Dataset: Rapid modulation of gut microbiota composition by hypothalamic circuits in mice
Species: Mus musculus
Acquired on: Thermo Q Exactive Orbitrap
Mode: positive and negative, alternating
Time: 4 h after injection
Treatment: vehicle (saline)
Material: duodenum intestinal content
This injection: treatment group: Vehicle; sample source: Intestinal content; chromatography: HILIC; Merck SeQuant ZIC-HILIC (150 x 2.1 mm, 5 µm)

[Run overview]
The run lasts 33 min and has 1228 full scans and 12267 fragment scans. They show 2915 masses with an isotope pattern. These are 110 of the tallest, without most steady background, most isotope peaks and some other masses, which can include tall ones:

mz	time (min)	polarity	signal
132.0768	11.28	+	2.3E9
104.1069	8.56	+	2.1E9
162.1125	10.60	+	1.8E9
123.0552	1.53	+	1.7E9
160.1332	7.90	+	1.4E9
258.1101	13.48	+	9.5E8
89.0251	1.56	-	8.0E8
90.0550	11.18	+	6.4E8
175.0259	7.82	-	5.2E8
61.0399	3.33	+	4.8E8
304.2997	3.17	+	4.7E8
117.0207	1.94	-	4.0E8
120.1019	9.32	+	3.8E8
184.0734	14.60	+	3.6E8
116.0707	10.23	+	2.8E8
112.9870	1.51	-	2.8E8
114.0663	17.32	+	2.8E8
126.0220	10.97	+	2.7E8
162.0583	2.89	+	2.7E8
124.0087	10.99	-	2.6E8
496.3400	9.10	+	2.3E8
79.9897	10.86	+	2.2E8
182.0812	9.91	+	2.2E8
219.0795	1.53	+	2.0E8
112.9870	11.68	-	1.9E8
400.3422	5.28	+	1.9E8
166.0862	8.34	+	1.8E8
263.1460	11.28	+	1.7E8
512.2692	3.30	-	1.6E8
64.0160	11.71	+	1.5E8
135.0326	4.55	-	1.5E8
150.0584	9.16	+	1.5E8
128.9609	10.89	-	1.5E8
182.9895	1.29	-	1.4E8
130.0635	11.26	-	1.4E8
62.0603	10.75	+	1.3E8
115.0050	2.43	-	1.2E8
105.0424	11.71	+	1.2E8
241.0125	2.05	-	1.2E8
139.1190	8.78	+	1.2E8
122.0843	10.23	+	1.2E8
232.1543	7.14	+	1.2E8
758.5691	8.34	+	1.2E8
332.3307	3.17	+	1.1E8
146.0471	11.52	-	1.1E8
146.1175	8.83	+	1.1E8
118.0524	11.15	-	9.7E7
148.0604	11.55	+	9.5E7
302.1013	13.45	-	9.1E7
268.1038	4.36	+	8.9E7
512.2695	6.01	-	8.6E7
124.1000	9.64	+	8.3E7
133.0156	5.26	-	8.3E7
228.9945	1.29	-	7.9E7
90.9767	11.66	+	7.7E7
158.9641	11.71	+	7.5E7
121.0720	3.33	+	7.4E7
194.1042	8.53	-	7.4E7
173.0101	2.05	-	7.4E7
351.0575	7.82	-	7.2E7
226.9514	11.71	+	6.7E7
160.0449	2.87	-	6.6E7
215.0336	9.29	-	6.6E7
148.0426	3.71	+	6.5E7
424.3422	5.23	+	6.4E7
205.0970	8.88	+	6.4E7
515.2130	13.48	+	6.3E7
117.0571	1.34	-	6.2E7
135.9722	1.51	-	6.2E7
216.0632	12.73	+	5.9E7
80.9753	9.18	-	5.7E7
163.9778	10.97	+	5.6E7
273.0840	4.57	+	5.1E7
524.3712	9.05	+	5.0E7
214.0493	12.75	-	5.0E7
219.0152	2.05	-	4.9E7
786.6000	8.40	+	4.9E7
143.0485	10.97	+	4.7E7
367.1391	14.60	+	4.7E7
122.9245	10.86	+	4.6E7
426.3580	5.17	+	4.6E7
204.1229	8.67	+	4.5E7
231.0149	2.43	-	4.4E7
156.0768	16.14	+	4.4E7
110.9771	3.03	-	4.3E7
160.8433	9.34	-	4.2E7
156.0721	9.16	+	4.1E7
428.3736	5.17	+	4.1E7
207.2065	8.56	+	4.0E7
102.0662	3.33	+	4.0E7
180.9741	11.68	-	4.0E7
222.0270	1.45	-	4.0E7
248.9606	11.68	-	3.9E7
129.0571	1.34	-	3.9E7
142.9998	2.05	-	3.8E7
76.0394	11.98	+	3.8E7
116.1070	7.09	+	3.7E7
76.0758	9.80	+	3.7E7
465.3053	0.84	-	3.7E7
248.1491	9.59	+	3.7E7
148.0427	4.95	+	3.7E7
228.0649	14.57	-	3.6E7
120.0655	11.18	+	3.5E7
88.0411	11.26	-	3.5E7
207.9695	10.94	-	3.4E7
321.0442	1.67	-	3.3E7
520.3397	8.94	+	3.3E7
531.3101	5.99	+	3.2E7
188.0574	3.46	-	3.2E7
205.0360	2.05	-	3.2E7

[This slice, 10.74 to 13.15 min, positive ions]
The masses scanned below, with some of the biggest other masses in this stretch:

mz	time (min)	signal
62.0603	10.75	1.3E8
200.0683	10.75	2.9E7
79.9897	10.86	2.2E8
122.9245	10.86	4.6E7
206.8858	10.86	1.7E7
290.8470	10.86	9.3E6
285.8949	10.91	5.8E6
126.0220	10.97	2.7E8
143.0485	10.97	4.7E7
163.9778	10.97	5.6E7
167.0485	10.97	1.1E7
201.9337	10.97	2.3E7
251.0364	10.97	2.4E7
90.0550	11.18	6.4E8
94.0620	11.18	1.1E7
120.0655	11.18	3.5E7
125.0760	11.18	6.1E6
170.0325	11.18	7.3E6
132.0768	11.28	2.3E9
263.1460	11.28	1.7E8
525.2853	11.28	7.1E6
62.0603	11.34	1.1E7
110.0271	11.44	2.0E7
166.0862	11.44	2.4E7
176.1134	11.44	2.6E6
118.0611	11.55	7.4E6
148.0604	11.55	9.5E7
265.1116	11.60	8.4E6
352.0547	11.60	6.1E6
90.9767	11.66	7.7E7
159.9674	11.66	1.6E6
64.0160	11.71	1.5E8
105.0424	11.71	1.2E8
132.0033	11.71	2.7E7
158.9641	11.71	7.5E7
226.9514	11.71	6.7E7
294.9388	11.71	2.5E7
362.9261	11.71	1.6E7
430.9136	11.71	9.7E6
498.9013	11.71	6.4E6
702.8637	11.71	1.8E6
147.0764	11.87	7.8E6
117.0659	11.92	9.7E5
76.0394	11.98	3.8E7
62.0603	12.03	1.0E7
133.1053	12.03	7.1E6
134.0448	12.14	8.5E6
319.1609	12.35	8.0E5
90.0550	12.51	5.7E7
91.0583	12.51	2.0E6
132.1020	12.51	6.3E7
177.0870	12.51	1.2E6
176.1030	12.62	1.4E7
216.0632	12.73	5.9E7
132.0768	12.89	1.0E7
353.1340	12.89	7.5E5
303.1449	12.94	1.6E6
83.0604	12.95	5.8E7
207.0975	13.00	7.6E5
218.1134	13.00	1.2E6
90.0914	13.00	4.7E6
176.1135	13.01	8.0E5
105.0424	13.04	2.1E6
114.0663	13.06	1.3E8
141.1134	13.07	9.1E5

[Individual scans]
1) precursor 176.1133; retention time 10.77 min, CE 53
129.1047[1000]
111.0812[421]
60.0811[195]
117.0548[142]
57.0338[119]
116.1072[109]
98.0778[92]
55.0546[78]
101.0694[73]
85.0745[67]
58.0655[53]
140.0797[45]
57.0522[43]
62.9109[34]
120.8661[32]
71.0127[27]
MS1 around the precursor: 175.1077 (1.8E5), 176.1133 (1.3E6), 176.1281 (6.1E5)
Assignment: No annotation.

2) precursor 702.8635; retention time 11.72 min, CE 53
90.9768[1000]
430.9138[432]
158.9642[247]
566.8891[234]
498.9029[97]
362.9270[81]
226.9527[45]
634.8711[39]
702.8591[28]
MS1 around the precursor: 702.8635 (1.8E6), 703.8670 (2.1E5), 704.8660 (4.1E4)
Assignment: Reads as salt cluster ion. Estimated probability 0.89.

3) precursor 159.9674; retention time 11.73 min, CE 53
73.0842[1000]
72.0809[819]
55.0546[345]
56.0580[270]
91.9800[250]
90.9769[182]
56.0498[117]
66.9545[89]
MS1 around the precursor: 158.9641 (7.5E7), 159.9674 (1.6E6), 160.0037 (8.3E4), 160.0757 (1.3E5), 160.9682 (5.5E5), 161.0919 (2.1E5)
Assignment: No confident match or formula.

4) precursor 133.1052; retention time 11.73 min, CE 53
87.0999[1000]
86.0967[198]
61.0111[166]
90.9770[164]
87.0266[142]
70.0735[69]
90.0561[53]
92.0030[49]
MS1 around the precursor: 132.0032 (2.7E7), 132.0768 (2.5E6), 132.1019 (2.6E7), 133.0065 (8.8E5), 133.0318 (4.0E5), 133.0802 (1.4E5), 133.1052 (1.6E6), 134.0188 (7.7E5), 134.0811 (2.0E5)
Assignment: The ion is C6H14NO2+. What was isolated is the M+1 isotope of that ion. The spectrum may be mixed.

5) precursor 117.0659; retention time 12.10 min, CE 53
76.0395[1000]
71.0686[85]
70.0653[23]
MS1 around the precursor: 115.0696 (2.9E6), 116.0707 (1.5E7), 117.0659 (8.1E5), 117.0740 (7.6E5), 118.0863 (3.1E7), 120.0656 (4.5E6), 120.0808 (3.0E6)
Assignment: The ion is C4H9N2O2+. Estimated probability 1.00. Class: Carboxylic acids and derivatives.
Peak assignments:
76.0395: C2H6NO2+ (C2H3N lost)

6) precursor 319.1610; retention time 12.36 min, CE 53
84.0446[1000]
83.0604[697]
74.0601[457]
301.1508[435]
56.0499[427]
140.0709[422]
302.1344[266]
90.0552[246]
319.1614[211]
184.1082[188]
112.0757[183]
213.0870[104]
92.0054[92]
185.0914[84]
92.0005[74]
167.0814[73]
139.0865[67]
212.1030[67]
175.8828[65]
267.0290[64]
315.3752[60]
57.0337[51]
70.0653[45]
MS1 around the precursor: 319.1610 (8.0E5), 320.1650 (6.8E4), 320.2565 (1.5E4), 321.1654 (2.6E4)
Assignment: C12H23N4O6+; most likely C12H22N4O6 as [M+H]+. No structure assigned. Estimated probability 0.99.
Structure candidates for C12H22N4O6 [M+H]+, most likely first:
0.44 Gln-Thr-Ala, CC(NC(=O)C(NC(=O)C(N)CCC(N)=O)C(C)O)C(=O)O
0.56 other
Peak assignments:
319.1614: C12H23N4O6+ precursor
302.1344: C12H20N3O6+ (NH3 lost)
301.1508: C12H21N4O5+ (H2O lost)
213.0870: C9H13N2O4+ (C3H10N2O2 lost)
212.1030: C9H14N3O3+ (C3H9NO3 lost)
185.0914: C8H13N2O3+ (C4H10N2O3 lost)
184.1082: C8H14N3O2+ (C4H9NO4 lost)
167.0814: C8H11N2O2+ (C4H12N2O4 lost)
140.0709: C7H10NO2+ (C5H13N3O4 lost)
139.0865: C7H11N2O+ (C5H12N2O5 lost)
112.0757: C6H10NO+
90.0552: C3H8NO2+
84.0446: C4H6NO+
83.0604: C4H7N2+
74.0601: C3H8NO+
70.0653: C4H8N+
57.0337: C3H5O+
56.0499: C3H6N+

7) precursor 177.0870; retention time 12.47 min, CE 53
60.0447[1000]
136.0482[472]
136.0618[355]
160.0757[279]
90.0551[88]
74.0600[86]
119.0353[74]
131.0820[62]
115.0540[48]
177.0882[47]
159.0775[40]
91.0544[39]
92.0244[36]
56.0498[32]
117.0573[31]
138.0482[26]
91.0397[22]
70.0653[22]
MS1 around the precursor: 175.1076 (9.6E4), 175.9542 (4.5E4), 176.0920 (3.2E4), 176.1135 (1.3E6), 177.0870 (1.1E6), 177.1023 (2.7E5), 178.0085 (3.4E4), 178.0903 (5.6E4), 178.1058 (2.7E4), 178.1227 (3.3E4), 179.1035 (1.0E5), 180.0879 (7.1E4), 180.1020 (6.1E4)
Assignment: The ion is C6H13N2O4+. Estimated probability 1.00. Class: Carboxylic acids and derivatives.
Peak assignments:
177.0882: C6H13N2O4+ precursor
159.0775: C6H11N2O3+ (H2O lost)
131.0820: C5H11N2O2+ (CH2O2 lost)
90.0551: C3H8NO2+ (C3H5NO2 lost)
74.0600: C3H8NO+ (C3H5NO3 lost)
60.0447: C2H6NO+ (C4H7NO3 lost)

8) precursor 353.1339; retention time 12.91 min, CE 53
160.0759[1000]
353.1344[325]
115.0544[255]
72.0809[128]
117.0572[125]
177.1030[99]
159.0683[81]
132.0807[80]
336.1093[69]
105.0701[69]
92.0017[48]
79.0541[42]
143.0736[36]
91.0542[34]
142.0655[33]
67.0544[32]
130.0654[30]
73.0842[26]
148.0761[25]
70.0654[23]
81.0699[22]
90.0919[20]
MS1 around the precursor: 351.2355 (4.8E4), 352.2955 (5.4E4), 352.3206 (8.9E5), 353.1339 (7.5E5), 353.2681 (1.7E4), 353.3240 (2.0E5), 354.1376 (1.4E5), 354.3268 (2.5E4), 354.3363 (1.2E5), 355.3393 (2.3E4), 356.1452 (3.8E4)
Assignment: C16H21N2O7+; most likely C16H20N2O7 as [M+H]+. No structure assigned. Estimated probability 0.96.
Structure candidates for C16H20N2O7 [M+H]+, most likely first:
0.25 Serotonin glucuronide, NCCc1c[nH]c2ccc(OC3OC(C(=O)O)C(O)C(O)C3O)cc12
0.75 other
Peak assignments:
353.1344: C16H21N2O7+ precursor
177.1030: C10H13N2O+ (C6H8O6 lost)
160.0759: C10H10NO+ (C6H11NO6 lost)
132.0807: C9H10N+
117.0572: C8H7N+•
115.0544: C9H7+
105.0701: C8H9+
79.0541: C6H7+
72.0809: C4H10N+

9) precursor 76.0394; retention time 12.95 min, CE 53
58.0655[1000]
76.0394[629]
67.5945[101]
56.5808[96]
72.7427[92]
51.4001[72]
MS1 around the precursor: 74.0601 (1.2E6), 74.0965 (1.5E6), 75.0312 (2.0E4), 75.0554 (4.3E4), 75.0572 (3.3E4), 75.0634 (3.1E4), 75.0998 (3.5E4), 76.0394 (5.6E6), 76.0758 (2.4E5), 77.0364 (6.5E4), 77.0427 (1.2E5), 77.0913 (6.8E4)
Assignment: The ion is C2H6NO2+. This scan alone may not settle the call. Much of the strong signal is not assigned to this ion.

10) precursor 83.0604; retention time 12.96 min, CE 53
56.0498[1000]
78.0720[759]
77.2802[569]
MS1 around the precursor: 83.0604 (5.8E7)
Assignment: The ion is C4H7N2+. This scan alone may not settle the call. Much of the strong signal is not assigned to this ion.

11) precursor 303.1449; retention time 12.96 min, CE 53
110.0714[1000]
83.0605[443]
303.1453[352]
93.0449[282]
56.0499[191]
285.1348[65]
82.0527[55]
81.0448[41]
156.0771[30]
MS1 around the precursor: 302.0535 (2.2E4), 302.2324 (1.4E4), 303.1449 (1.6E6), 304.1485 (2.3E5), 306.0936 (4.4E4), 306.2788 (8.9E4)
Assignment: C15H19N4O3+; most likely C15H18N4O3 as [M+H]+. No structure assigned. Estimated probability 1.00. Class: Carboxylic acids and derivatives.
Structure candidates for C15H18N4O3 [M+H]+, most likely first:
0.24 Histidinyl-Phenylalanine, NC(Cc1cnc[nH]1)C(=O)NC(Cc1ccccc1)C(=O)O
0.76 other
Peak assignments:
303.1453: C15H19N4O3+ precursor
285.1348: C15H17N4O2+ (H2O lost)
110.0714: C5H8N3+ (C10H11NO3 lost)
93.0449: C5H5N2+
83.0605: C4H7N2+
81.0448: C4H5N2+
56.0499: C3H6N+

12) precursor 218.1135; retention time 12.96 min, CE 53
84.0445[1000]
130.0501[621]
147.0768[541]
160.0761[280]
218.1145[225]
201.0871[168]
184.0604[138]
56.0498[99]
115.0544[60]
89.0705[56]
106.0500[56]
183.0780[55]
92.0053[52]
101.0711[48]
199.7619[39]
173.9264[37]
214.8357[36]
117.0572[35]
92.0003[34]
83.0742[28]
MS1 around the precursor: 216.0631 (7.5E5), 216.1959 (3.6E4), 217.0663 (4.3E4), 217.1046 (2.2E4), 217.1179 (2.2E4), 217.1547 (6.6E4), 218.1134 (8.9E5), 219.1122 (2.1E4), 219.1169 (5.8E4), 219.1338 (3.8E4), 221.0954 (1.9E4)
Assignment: Tentatively Alanyl-l-glutamine, CC(N)C(=O)NC(CCC(N)=O)C(=O)O or a related isomer (C8H15N3O4, [M+H]+). Estimated probability 0.64. Class: Carboxylic acids and derivatives.
Peak assignments:
218.1145: C8H16N3O4+ precursor
201.0871: C8H13N2O4+ (NH3 lost)
147.0768: C5H11N2O3+ (C3H5NO lost)
130.0501: C5H8NO3+ (C3H8N2O lost)
106.0500: C3H8NO3+ (C5H8N2O lost)
101.0711: C4H9N2O+ (C4H7NO3 lost)
89.0705: C3H9N2O+ (C5H7NO3 lost)
84.0445: C4H6NO+ (C4H10N2O3 lost)
56.0498: C3H6N+ (C5H10N2O4 lost)

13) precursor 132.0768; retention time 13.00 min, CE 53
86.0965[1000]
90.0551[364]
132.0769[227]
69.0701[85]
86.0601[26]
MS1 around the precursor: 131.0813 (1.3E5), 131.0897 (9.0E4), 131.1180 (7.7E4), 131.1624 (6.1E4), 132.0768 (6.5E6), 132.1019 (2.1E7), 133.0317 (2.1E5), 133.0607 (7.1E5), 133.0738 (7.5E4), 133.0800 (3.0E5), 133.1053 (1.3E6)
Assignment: The ion is C4H10N3O2+. Much of the strong signal is not assigned to this ion. The spectrum may be mixed.

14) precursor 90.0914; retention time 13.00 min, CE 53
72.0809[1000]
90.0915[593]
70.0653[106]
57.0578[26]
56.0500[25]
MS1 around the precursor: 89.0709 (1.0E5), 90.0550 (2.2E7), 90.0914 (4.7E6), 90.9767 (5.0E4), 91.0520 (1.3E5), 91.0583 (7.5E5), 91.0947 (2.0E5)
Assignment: [M+H]+ of C4H11NO, probably Dimethylethanolamine, CN(C)CCO. Estimated probability 0.77. Class: Organonitrogen compounds. The spectrum may be mixed.
Structure candidates for C4H11NO [M+H]+, most likely first:
0.77 Dimethylethanolamine, CN(C)CCO
0.23 other
Peak assignments:
90.0915: C4H12NO+ precursor
72.0809: C4H10N+ (H2O lost)

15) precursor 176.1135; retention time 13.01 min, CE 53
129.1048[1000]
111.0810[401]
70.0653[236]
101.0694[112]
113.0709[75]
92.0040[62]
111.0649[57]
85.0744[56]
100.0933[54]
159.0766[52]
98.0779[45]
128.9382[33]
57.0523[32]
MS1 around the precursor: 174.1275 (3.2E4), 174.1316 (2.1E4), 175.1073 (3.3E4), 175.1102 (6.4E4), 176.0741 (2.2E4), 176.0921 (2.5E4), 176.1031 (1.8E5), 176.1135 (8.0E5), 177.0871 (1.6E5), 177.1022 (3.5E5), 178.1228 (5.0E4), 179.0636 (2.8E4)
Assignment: Unassigned.

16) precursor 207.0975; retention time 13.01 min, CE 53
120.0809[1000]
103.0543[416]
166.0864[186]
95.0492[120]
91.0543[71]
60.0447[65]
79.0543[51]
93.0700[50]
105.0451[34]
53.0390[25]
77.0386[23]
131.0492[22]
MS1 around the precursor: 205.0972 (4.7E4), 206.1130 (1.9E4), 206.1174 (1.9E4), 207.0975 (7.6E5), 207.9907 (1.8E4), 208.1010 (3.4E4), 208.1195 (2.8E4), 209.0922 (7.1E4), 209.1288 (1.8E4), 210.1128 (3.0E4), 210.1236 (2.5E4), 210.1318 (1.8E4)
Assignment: Ion formula probably C7H15N2O5+. Much of the strong signal is not assigned to this ion.

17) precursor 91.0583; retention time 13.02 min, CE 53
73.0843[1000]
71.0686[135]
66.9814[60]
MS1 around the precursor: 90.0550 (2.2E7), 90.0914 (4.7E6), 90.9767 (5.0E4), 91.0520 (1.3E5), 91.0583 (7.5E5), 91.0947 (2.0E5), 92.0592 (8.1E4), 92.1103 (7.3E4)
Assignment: The ion is C3H8NO2+. What was isolated is the M+1 isotope of that ion.

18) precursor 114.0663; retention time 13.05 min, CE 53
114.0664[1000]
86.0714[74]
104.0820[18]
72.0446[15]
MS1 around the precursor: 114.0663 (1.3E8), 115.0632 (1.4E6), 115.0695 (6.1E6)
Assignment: [M+H]+ of C4H7N3O, probably Creatinine, CN1CC(=O)NC1=N. Estimated probability 0.71.
Structure candidates, most likely first:
0.71 Creatinine, CN1CC(=O)NC1=N as [M+H]+
0.05 Creatine, CN(CC(=O)O)C(=N)N as [M+H-H2O]+
0.24 other
Peak assignments:
114.0664: C4H8N3O+ precursor
86.0714: C3H8N3+ (CO lost)
72.0446: C3H6NO+ (CH2N2 lost)

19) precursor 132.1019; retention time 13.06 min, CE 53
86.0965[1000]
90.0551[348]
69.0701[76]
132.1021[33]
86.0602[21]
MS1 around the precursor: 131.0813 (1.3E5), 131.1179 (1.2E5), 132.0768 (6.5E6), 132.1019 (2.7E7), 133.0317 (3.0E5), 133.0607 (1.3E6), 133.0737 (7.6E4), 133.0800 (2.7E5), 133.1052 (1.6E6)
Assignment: Tentatively Leucine, CC(C)CC(N)C(=O)O or a related isomer (C6H13NO2, [M+H]+). Estimated probability 0.55. Class: Carboxylic acids and derivatives.
Peak assignments:
132.1021: C6H14NO2+ precursor
90.0551: C3H8NO2+ (C3H6 lost)
86.0965: C5H12N+ (CH2O2 lost)
69.0701: C5H9+ (CH5NO2 lost)

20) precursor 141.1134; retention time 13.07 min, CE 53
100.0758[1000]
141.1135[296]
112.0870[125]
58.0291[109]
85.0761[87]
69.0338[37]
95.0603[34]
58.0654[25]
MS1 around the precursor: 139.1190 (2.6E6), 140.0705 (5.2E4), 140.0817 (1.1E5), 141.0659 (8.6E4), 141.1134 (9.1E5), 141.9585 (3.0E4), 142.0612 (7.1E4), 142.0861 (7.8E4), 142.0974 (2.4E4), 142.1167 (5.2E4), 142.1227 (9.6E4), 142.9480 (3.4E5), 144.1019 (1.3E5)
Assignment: The ion is C6H13N4+.

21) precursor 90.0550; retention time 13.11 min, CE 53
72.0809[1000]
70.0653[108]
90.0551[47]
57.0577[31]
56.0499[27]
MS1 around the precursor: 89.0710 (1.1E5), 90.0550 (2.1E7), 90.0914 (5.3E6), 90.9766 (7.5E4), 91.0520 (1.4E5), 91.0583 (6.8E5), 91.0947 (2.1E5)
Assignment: The ion is C3H8NO2+. Much of the strong signal is not assigned to this ion.

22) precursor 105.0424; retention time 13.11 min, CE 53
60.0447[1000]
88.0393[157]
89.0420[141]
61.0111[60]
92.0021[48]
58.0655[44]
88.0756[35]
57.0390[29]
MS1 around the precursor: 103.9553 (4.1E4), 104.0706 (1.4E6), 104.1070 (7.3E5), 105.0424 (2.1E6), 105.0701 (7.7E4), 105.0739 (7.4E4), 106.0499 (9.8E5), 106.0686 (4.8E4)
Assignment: Ion formula probably C4H6N2Na+. Another ion of the same compound would help confirm this. Much of the strong signal is not assigned to this ion.

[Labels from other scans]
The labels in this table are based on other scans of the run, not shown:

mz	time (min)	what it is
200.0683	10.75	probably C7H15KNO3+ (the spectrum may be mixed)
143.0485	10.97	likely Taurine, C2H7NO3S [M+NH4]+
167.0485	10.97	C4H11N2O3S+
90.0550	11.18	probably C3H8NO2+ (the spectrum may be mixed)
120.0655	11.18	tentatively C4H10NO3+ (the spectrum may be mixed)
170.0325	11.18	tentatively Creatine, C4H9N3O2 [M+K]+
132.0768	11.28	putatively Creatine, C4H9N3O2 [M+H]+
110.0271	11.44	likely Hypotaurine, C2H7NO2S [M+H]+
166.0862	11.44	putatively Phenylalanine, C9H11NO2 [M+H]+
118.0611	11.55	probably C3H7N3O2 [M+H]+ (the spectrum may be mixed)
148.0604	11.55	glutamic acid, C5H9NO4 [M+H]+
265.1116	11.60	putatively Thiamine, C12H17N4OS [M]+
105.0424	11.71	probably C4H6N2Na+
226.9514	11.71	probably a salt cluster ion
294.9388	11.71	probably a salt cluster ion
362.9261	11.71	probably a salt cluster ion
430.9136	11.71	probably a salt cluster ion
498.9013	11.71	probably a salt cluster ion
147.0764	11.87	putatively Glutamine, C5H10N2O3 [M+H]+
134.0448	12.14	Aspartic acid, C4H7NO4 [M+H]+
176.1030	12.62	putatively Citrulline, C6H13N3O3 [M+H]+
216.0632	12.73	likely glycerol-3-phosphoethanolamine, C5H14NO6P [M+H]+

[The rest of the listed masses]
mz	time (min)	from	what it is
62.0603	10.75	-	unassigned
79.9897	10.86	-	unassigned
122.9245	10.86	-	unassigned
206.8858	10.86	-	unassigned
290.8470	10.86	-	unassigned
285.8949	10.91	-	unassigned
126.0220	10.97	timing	probably [M+H]+ of the molecule that gives 143.0485 (likely Taurine)
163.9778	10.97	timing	probably [M+K]+ of the molecule that gives 143.0485 (likely Taurine)
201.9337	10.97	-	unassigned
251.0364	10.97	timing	probably [2M+H]+ of the molecule that gives 143.0485 (likely Taurine)
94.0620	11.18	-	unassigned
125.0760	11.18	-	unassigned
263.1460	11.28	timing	probably [2M+H]+ of the molecule that gives 132.0768 (putatively Creatine)
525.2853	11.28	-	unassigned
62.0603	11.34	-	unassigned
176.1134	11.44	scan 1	unassigned
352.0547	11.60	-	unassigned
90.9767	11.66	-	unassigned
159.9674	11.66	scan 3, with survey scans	probably an isotope peak of 158.9641
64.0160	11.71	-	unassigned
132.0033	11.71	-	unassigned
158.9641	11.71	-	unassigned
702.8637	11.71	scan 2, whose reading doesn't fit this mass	unassigned
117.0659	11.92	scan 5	C4H9N2O2+
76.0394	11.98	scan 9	probably C2H6NO2+ (the spectrum may be mixed)
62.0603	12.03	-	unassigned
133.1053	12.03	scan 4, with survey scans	probably an isotope peak of 132.1020
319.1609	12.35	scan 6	probably C12H22N4O6 [M+H]+
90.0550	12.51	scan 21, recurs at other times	probably C3H8NO2+ (the spectrum may be mixed) (perhaps background, or a peak's tail)
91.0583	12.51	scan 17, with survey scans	probably an isotope peak of 90.0550
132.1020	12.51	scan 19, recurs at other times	tentatively Leucine or an isomer, C6H13NO2 [M+H]+ (perhaps background, or a peak's tail)
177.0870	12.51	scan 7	C6H13N2O4+
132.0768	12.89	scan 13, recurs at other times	probably C4H10N3O2+ (the spectrum may be mixed) (perhaps background, or a peak's tail)
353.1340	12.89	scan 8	probably C16H20N2O7 [M+H]+
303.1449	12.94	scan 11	probably C15H18N4O3 [M+H]+
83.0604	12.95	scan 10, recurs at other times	probably C4H7N2+ (the spectrum may be mixed) (perhaps background, or a peak's tail)
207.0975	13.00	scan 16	tentatively C7H15N2O5+ (the spectrum may be mixed)
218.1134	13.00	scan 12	tentatively Alanyl-l-glutamine or an isomer, C8H15N3O4 [M+H]+
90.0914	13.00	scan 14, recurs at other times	likely Dimethylethanolamine, C4H11NO [M+H]+ (the spectrum may be mixed) (perhaps background, or a peak's tail)
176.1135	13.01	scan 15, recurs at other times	unassigned (perhaps background, or a peak's tail)
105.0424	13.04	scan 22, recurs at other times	tentatively C4H6N2Na+ (the spectrum may be mixed) (perhaps background, or a peak's tail)
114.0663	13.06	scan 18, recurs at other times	likely Creatinine, C4H7N3O [M+H]+ (perhaps background, or a peak's tail)
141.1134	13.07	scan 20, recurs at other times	probably C6H13N4+ (perhaps background, or a peak's tail)

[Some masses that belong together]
- At 10.97 min, 4 masses probably come from one molecule, likely Taurine (C2H7NO3S): 143.0485 [M+NH4]+, 126.0220 [M+H]+, 163.9778 [M+K]+ and 251.0364 [2M+H]+.
- At 11.28 min, 2 masses probably come from one molecule, putatively Creatine (C4H9N3O2): 132.0768 [M+H]+ and 263.1460 [2M+H]+.